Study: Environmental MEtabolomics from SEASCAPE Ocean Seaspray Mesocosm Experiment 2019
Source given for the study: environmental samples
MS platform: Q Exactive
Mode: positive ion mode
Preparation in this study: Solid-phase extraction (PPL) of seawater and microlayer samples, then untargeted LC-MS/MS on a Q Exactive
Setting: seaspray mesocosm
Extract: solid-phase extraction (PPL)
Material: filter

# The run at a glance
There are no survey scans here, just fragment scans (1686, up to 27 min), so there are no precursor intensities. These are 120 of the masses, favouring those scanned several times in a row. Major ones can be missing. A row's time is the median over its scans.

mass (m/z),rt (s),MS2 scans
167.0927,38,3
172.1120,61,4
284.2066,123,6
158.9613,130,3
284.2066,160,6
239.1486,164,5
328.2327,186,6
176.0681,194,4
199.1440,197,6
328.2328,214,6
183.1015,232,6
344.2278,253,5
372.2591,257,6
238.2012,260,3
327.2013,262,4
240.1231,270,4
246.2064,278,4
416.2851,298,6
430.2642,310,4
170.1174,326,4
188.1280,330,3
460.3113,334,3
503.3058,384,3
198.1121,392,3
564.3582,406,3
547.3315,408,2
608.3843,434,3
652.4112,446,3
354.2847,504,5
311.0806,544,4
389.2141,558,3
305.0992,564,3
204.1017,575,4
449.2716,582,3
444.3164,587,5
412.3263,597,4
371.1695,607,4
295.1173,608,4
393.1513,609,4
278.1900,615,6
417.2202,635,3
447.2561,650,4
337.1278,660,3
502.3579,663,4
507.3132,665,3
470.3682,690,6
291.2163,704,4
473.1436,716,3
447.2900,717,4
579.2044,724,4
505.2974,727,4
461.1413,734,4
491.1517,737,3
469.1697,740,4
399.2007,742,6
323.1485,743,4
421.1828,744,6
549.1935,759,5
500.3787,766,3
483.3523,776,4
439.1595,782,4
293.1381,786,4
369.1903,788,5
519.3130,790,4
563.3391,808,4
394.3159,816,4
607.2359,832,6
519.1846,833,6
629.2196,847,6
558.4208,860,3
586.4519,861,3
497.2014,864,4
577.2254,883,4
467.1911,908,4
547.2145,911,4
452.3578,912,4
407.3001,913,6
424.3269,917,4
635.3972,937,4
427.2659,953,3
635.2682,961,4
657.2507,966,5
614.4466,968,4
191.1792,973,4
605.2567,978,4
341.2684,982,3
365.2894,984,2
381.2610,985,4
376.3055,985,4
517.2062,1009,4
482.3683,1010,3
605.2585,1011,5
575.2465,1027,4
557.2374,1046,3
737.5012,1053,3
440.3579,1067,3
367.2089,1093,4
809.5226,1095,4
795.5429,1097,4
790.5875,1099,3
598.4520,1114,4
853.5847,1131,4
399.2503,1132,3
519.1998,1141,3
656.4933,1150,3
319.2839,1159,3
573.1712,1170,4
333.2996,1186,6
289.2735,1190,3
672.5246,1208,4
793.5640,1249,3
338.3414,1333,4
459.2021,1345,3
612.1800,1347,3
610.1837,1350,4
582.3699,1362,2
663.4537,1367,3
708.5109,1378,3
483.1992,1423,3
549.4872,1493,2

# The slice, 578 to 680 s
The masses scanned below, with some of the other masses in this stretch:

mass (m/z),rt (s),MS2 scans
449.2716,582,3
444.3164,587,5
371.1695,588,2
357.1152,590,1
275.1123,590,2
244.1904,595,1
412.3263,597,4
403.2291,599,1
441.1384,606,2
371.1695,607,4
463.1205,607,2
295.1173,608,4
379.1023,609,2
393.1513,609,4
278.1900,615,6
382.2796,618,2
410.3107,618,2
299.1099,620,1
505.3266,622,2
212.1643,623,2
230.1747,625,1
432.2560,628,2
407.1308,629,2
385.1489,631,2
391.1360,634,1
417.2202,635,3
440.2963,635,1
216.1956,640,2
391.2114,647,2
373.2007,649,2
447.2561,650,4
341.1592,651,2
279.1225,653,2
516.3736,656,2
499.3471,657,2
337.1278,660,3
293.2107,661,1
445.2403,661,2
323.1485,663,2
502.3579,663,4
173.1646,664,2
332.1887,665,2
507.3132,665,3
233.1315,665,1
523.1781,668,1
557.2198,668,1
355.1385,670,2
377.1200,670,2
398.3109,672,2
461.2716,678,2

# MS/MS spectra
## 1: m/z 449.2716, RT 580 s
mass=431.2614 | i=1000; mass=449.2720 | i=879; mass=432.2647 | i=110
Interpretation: Likely formula C20H42O9 ([M+Na]+, ion C20H42NaO9+). This ion alone may not settle the call.
Peak assignments:
m/z 431.2614 C20H40NaO8+ loss of H2O
m/z 449.2720 C20H42NaO9+ (precursor)

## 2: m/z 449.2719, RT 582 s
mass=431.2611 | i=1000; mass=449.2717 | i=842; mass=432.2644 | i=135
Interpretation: Likely formula C20H42O9 ([M+Na]+, ion C20H42NaO9+). This ion alone may not settle the call.
Peak assignments:
m/z 431.2611 C20H40NaO8+ loss of H2O
m/z 449.2717 C20H42NaO9+ (precursor)

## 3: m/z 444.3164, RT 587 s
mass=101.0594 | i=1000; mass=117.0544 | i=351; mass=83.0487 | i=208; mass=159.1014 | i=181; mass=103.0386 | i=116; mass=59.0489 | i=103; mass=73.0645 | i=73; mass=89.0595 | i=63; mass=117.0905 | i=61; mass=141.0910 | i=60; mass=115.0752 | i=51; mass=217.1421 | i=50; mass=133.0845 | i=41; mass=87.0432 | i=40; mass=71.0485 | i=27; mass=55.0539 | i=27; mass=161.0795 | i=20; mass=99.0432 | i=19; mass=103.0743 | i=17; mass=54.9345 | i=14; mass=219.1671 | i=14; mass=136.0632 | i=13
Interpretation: Likely formula C20H42O9 ([M+NH4]+, ion C20H46NO9+).
Peak assignments:
m/z 59.0489 C3H7O+
m/z 73.0645 C4H9O+
m/z 83.0487 C5H7O+
m/z 89.0595 C4H9O2+
m/z 101.0594 C5H9O2+
m/z 103.0386 C4H7O3+
m/z 115.0752 C6H11O2+
m/z 117.0544 C5H9O3+
m/z 117.0905 C6H13O2+
m/z 141.0910 C8H13O2+
m/z 159.1014 C8H15O3+
m/z 217.1421 C11H21O4+

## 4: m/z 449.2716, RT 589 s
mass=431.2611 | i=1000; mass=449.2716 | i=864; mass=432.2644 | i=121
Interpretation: Likely formula C20H42O9 ([M+Na]+, ion C20H42NaO9+). This ion alone may not settle the call.
Peak assignments:
m/z 431.2611 C20H40NaO8+ loss of H2O
m/z 449.2716 C20H42NaO9+ (precursor)

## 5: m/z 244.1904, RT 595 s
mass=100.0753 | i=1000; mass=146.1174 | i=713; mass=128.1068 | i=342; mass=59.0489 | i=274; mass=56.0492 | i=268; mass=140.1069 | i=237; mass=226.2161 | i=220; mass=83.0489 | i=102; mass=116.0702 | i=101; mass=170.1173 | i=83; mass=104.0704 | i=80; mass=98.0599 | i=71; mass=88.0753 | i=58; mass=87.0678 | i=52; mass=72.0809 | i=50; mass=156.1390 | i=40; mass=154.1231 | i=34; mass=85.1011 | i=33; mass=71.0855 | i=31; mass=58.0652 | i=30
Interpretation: Tentatively CC(C)(O)CON1C(C)(C)CC(=O)CC1(C)C (C13H25NO3, [M+H]+).
Ranked candidates for C13H25NO3 [M+H]+:
CC(C)(O)CON1C(C)(C)CC(=O)CC1(C)C (59%)
CC(C)(O)CON1CCC(=O)C(C)(C)C1(C)C (7%)
something else (34%)
Peak assignments:
m/z 56.0492 C3H6N+ loss of C10H20O3
m/z 59.0489 C3H7O+ loss of C10H19NO2
m/z 72.0809 C4H10N+ loss of C9H16O3
m/z 83.0489 C5H7O+ loss of C8H19NO2
m/z 88.0753 C4H10NO+ loss of C9H16O2
m/z 98.0599 C5H8NO+ loss of C8H18O2
m/z 100.0753 C5H10NO+ loss of C8H16O2
m/z 104.0704 C4H10NO2+ loss of C9H16O
m/z 116.0702 C5H10NO2+ loss of C8H16O
m/z 128.1068 C7H14NO+ loss of C6H12O2
m/z 140.1069 C8H14NO+ loss of C5H12O2
m/z 146.1174 C7H16NO2+ loss of C6H10O
m/z 170.1173 C9H16NO2+ loss of C4H10O

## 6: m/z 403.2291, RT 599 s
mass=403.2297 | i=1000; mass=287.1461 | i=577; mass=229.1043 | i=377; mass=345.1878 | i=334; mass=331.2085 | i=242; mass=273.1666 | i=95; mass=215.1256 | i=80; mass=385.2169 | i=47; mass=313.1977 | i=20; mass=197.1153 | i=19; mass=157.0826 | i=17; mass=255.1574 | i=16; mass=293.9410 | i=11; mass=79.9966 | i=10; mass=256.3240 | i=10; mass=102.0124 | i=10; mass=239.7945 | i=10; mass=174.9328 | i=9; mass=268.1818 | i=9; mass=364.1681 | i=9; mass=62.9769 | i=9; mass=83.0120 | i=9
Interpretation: Likely formula C18H36O8 ([M+Na]+, ion C18H36NaO8+).
Peak assignments:
m/z 215.1256 C9H20NaO4+ loss of C9H16O4
m/z 229.1043 C9H18NaO5+ loss of C9H18O3
m/z 273.1666 C12H26NaO5+ loss of C6H10O3
m/z 287.1461 C12H24NaO6+ loss of C6H12O2
m/z 331.2085 C15H32NaO6+ loss of C3H4O2
m/z 345.1878 C15H30NaO7+ loss of C3H6O
m/z 403.2297 C18H36NaO8+ (precursor)

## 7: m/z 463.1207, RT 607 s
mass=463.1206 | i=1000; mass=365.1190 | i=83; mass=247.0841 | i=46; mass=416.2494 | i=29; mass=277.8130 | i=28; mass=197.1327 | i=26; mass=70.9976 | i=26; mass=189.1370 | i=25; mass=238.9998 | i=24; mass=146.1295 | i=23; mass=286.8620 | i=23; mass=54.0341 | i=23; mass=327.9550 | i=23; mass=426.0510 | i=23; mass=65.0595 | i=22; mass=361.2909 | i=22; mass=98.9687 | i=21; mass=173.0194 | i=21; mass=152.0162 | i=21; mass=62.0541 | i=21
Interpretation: Ion formula C20H24NaO11+; adduct and structure open. This ion alone may not settle the call.

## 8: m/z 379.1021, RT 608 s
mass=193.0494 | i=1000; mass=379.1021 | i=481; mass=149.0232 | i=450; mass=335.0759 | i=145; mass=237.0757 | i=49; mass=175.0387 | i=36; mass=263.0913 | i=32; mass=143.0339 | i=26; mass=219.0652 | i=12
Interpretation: Ion formula probably C18H19O9+.
Peak assignments:
m/z 149.0232 C8H5O3+
m/z 193.0494 C10H9O4+ loss of C8H10O5
m/z 237.0757 C12H13O5+ loss of C6H6O4
m/z 335.0759 C16H15O8+ loss of C2H4O
m/z 379.1021 C18H19O9+ (precursor)

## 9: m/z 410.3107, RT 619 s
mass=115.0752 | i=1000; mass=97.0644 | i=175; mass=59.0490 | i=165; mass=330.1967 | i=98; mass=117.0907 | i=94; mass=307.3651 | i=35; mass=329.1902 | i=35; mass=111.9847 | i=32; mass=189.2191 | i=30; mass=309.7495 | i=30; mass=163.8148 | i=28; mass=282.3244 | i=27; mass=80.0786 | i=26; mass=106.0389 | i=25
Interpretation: Tentative formulas, best first: C20H44NO7+, score 0.68. If right, neutral C20H40O7, [M+NH4]+. If C20H44NO7+: fragments: 117.0907 C6H13O2+, 115.0752 C6H11O2+, 97.0644 C6H9O+, 59.0490 C3H7O+.

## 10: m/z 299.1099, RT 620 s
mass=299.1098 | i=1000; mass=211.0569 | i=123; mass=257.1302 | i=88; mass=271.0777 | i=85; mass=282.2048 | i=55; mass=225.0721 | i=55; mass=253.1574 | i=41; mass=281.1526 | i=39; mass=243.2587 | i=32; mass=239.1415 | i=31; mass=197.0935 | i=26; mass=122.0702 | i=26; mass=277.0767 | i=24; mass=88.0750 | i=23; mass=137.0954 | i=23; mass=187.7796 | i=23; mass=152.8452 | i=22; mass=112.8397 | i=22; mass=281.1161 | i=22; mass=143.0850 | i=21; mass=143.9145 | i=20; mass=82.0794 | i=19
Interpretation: Tentatively Triethyl citrate, CCOC(=O)CC(O)(CC(=O)OCC)C(=O)OCC (C12H20O7, [M+Na]+).

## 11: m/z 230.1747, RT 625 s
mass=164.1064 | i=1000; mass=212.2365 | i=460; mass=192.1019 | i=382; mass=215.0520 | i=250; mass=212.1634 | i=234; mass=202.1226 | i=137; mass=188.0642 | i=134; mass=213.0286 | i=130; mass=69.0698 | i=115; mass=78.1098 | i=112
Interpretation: Ion formula probably C12H24NO3+.

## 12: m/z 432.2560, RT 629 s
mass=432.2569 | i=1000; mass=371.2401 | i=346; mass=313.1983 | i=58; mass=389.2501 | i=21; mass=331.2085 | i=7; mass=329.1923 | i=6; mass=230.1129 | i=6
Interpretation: Tentative formulas, best first: C25H38NO3S+, score 0.58; C19H39NNaO8+, score 0.42. If right, neutral C25H37NO3S, [M+H]+. If C25H38NO3S+: peaks explained: 389.2501 C24H37O2S+, 371.2401 C24H35OS+, 313.1983 C21H29S+.

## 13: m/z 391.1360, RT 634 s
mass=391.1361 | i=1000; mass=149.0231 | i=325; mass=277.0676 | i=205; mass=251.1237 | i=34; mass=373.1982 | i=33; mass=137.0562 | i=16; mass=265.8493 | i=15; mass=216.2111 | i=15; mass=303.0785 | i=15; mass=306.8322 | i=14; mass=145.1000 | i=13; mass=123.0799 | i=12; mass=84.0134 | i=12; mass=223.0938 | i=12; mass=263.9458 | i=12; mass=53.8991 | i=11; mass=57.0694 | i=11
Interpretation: Likely formula C18H24O8 ([M+Na]+, ion C18H24NaO8+).
Peak assignments:
m/z 137.0562 C6H10NaO2+
m/z 149.0231 C8H5O3+
m/z 277.0676 C12H14NaO6+ loss of C6H10O2
m/z 391.1361 C18H24NaO8+ (precursor)

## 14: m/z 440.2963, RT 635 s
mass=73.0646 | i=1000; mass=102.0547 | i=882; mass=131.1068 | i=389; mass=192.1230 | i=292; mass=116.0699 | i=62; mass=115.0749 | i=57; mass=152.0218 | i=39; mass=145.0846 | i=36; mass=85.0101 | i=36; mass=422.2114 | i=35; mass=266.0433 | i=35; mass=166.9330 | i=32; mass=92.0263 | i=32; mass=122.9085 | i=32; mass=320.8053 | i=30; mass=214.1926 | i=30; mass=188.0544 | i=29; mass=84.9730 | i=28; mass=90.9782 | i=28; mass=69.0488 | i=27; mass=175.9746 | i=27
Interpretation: By mass alone: 131.1068 C7H15O2+, 116.0699 C5H10NO2+, 115.0749 C6H11O2+, 102.0547 C4H8NO2+, 73.0646 C4H9O+.

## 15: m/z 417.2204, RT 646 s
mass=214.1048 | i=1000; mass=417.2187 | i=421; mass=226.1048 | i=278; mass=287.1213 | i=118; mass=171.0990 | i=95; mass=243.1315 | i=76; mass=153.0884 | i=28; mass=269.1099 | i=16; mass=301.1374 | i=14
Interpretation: Ion formula probably C17H34N2NaO8+.
Peak assignments:
m/z 171.0990 C7H16NaO3+
m/z 214.1048 C8H17NNaO4+
m/z 226.1048 C9H17NNaO4+ loss of C8H17NO4
m/z 243.1315 C9H20N2NaO4+ loss of C8H14O4
m/z 287.1213 C10H20N2NaO6+ loss of C7H14O2
m/z 417.2187 C17H34N2NaO8+ (precursor)

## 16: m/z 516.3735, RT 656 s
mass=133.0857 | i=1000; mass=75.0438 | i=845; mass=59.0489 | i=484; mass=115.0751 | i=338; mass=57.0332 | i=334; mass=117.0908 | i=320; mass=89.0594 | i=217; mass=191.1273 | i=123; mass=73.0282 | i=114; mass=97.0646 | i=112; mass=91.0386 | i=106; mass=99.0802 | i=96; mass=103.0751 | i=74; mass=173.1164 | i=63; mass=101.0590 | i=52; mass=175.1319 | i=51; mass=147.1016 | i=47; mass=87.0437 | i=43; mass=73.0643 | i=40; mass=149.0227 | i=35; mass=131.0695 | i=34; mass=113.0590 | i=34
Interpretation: Likely formula C24H50O10 ([M+NH4]+, ion C24H54NO10+).
Peak assignments:
m/z 57.0332 C3H5O+
m/z 59.0489 C3H7O+
m/z 73.0282 C3H5O2+
m/z 73.0643 C4H9O+
m/z 75.0438 C3H7O2+
m/z 87.0437 C4H7O2+
m/z 89.0594 C4H9O2+
m/z 91.0386 C3H7O3+
m/z 97.0646 C6H9O+
m/z 99.0802 C6H11O+
m/z 101.0590 C5H9O2+
m/z 103.0751 C5H11O2+
m/z 115.0751 C6H11O2+
m/z 117.0908 C6H13O2+
m/z 133.0857 C6H13O3+
m/z 147.1016 C7H15O3+
m/z 173.1164 C9H17O3+
m/z 175.1319 C9H19O3+
m/z 191.1273 C9H19O4+

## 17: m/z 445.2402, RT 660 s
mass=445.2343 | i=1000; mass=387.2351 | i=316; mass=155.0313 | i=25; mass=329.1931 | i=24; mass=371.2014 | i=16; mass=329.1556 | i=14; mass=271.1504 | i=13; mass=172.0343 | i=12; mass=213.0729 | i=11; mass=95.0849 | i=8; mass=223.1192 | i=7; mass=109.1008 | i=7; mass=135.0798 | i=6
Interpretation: Tentative formulas, best first: C20H38NaO9+, score 0.58. If right, neutral C20H38O9, [M+Na]+. If C20H38NaO9+: assigned ions: 387.2351 C18H36NaO7+, 329.1931 C15H30NaO6+, 329.1556 C14H26NaO7+, 271.1504 C12H24NaO5+, 155.0313 C5H8NaO4+.

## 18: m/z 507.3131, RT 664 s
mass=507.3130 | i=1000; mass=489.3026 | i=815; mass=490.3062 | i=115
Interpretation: Ion formula probably C23H48NaO10+. This ion alone may not settle the call.
Peak assignments:
m/z 489.3026 C23H46NaO9+ loss of H2O
m/z 507.3130 C23H48NaO10+ (precursor)

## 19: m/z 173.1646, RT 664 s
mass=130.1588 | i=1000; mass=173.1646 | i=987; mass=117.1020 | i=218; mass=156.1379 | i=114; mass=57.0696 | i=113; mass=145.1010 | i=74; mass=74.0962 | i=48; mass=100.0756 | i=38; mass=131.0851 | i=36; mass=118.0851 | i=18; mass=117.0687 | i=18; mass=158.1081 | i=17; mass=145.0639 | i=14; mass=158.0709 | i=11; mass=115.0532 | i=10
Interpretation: Likely formula C9H20N2O ([M+H]+, ion C9H21N2O+).
Ranked candidates for C9H20N2O [M+H]+:
1,1-dibutylurea, CCCCN(CCCC)C(N)=O (26%)
something else (74%)
Peak assignments:
m/z 57.0696 C4H9+ loss of C5H12N2O
m/z 74.0962 C4H12N+ loss of C5H9NO
m/z 117.1020 C5H13N2O+ loss of C4H8
m/z 130.1588 C8H20N+ loss of HNCO
m/z 156.1379 C9H18NO+ loss of NH3
m/z 173.1646 C9H21N2O+ (precursor)

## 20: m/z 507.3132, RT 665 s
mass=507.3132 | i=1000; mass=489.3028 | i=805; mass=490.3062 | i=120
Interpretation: Ion formula probably C23H48NaO10+. This ion alone may not settle the call.
Peak assignments:
m/z 489.3028 C23H46NaO9+ loss of H2O
m/z 507.3132 C23H48NaO10+ (precursor)

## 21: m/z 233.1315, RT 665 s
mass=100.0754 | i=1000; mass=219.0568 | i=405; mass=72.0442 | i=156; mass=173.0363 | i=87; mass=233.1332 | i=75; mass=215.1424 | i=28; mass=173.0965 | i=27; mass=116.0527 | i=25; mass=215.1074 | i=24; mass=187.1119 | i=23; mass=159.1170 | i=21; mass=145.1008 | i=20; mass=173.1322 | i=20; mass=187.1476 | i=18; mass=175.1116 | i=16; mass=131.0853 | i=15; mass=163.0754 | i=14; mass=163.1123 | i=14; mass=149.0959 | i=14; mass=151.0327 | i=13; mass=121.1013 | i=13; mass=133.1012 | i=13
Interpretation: By mass alone: 100.0754 C5H10NO+, 72.0442 C3H6NO+.

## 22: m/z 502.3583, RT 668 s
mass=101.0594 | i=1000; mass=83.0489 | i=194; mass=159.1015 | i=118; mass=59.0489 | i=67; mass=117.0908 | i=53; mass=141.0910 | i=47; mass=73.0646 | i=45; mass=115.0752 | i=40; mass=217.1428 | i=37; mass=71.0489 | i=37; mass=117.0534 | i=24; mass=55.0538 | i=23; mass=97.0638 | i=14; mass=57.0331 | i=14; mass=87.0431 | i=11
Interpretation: Ion formula probably C23H52NO10+.
Peak assignments:
m/z 59.0489 C3H7O+
m/z 73.0646 C4H9O+
m/z 83.0489 C5H7O+
m/z 101.0594 C5H9O2+
m/z 115.0752 C6H11O2+
m/z 117.0908 C6H13O2+
m/z 141.0910 C8H13O2+
m/z 159.1015 C8H15O3+

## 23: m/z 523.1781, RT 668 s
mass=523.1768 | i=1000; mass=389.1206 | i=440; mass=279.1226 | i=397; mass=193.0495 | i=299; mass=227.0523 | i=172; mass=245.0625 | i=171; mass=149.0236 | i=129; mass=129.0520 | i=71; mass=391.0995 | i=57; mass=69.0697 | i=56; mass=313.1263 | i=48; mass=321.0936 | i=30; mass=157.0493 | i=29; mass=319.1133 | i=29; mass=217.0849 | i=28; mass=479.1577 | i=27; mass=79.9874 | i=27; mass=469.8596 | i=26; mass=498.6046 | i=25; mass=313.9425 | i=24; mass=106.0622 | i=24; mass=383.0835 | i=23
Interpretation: Ion formula probably C23H32NaO12+.
Peak assignments:
m/z 69.0697 C5H9+
m/z 129.0520 C4H10NaO3+
m/z 149.0236 C8H5O3+
m/z 157.0493 C7H9O4+
m/z 193.0495 C10H9O4+
m/z 217.0849 C13H13O3+
m/z 227.0523 C8H12NaO6+
m/z 245.0625 C8H14NaO7+
m/z 279.1226 C15H19O5+
m/z 313.1263 C13H22NaO7+
m/z 321.0936 C14H18NaO7+
m/z 389.1206 C18H22NaO8+ loss of C5H10O4
m/z 391.0995 C17H20NaO9+ loss of C6H12O3
m/z 523.1768 C23H32NaO12+ (precursor)

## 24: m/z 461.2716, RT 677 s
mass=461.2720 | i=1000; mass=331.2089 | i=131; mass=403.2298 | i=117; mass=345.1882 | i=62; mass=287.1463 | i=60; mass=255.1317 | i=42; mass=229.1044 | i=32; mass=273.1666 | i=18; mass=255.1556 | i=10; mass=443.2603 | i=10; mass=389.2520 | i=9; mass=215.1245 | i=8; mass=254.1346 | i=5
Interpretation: Likely formula C21H42O9 ([M+Na]+, ion C21H42NaO9+).
Ranked candidates for C21H42O9 [M+Na]+:
CC(O)COC(C)COC(C)COC(C)COC(C)COC(C)COC(C)C(=O)O (in silico) (8%)
CC(O)COC(C)COC(C)COC(C)COC(C)COC(C)COCCC(=O)O (6%)
CC(=O)COC(C)COC(CO)COC(C)COC(C)COC(C)COC(C)CO (in silico) (5%)
something else (81%)
Peak assignments:
m/z 215.1245 C9H20NaO4+
m/z 229.1044 C9H18NaO5+
m/z 255.1556 C12H24NaO4+
m/z 273.1666 C12H26NaO5+ loss of C9H16O4
m/z 287.1463 C12H24NaO6+ loss of C9H18O3
m/z 331.2089 C15H32NaO6+ loss of C6H10O3
m/z 345.1882 C15H30NaO7+ loss of C6H12O2
m/z 389.2520 C20H37O7+
m/z 403.2298 C18H36NaO8+ loss of C3H6O
m/z 443.2603 C21H40NaO8+ loss of H2O
m/z 461.2720 C21H42NaO9+ (precursor)

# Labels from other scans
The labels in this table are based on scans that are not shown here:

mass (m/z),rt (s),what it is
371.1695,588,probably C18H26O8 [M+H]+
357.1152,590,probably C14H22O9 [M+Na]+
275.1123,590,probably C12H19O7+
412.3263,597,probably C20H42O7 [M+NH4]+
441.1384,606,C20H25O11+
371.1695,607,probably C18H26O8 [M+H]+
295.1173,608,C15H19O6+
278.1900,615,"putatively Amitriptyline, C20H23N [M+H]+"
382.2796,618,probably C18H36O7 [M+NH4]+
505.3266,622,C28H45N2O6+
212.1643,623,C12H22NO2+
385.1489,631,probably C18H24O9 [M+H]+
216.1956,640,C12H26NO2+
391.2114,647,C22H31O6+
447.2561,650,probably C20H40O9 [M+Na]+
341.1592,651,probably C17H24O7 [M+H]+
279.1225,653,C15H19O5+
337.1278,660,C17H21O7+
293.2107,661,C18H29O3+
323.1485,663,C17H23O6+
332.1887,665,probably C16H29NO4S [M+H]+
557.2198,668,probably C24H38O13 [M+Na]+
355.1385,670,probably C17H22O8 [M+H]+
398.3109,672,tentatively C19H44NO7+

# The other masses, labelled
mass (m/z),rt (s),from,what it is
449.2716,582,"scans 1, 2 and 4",probably C20H42O9 [M+Na]+
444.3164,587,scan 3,probably C20H42O9 [M+NH4]+
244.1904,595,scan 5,"tentatively CC(C)(O)CON1C(C)(C)CC(=O)CC1(C)C, C13H25NO3 [M+H]+, usually a lab contaminant"
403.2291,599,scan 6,probably C18H36O8 [M+Na]+
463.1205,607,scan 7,probably C20H24NaO11+
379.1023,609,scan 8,tentatively C18H19O9+
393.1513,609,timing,probably [M+Na]+ of the molecule that gives 371.1695 (C18H26O8)
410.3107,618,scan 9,no label
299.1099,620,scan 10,"tentatively Triethyl citrate, C12H20O7 [M+Na]+, usually a lab contaminant"
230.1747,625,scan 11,tentatively C12H24NO3+
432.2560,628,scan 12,no label
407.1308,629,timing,probably [M+Na]+ of the molecule that gives 385.1489 (C18H24O9)
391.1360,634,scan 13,probably C18H24O8 [M+Na]+
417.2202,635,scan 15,tentatively C17H34N2NaO8+
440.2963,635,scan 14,no label
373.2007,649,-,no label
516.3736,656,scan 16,probably C24H50O10 [M+NH4]+
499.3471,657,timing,probably [M+H]+ of the molecule that gives 516.3736 (C24H50O10)
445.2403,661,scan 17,no label
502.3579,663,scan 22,tentatively C23H52NO10+
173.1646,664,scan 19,probably C9H20N2O [M+H]+
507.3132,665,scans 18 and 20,tentatively C23H48NaO10+
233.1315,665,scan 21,no label
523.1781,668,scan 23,tentatively C23H32NaO12+
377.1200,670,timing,probably [M+Na]+ of the molecule that gives 355.1385 (C17H22O8)
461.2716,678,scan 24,probably C21H42O9 [M+Na]+

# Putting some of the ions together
- At 607 s, 2 masses probably come from one molecule, C18H26O8: 371.1695 [M+H]+ and 393.1513 [M+Na]+.
- At 631 s, 2 masses probably come from one molecule, C18H24O9: 385.1489 [M+H]+ and 407.1308 [M+Na]+.
- At 656 s, 2 masses probably come from one molecule, C24H50O10: 516.3736 [M+NH4]+ and 499.3471 [M+H]+.
- At 670 s, 2 masses probably come from one molecule, C17H22O8: 355.1385 [M+H]+ and 377.1200 [M+Na]+.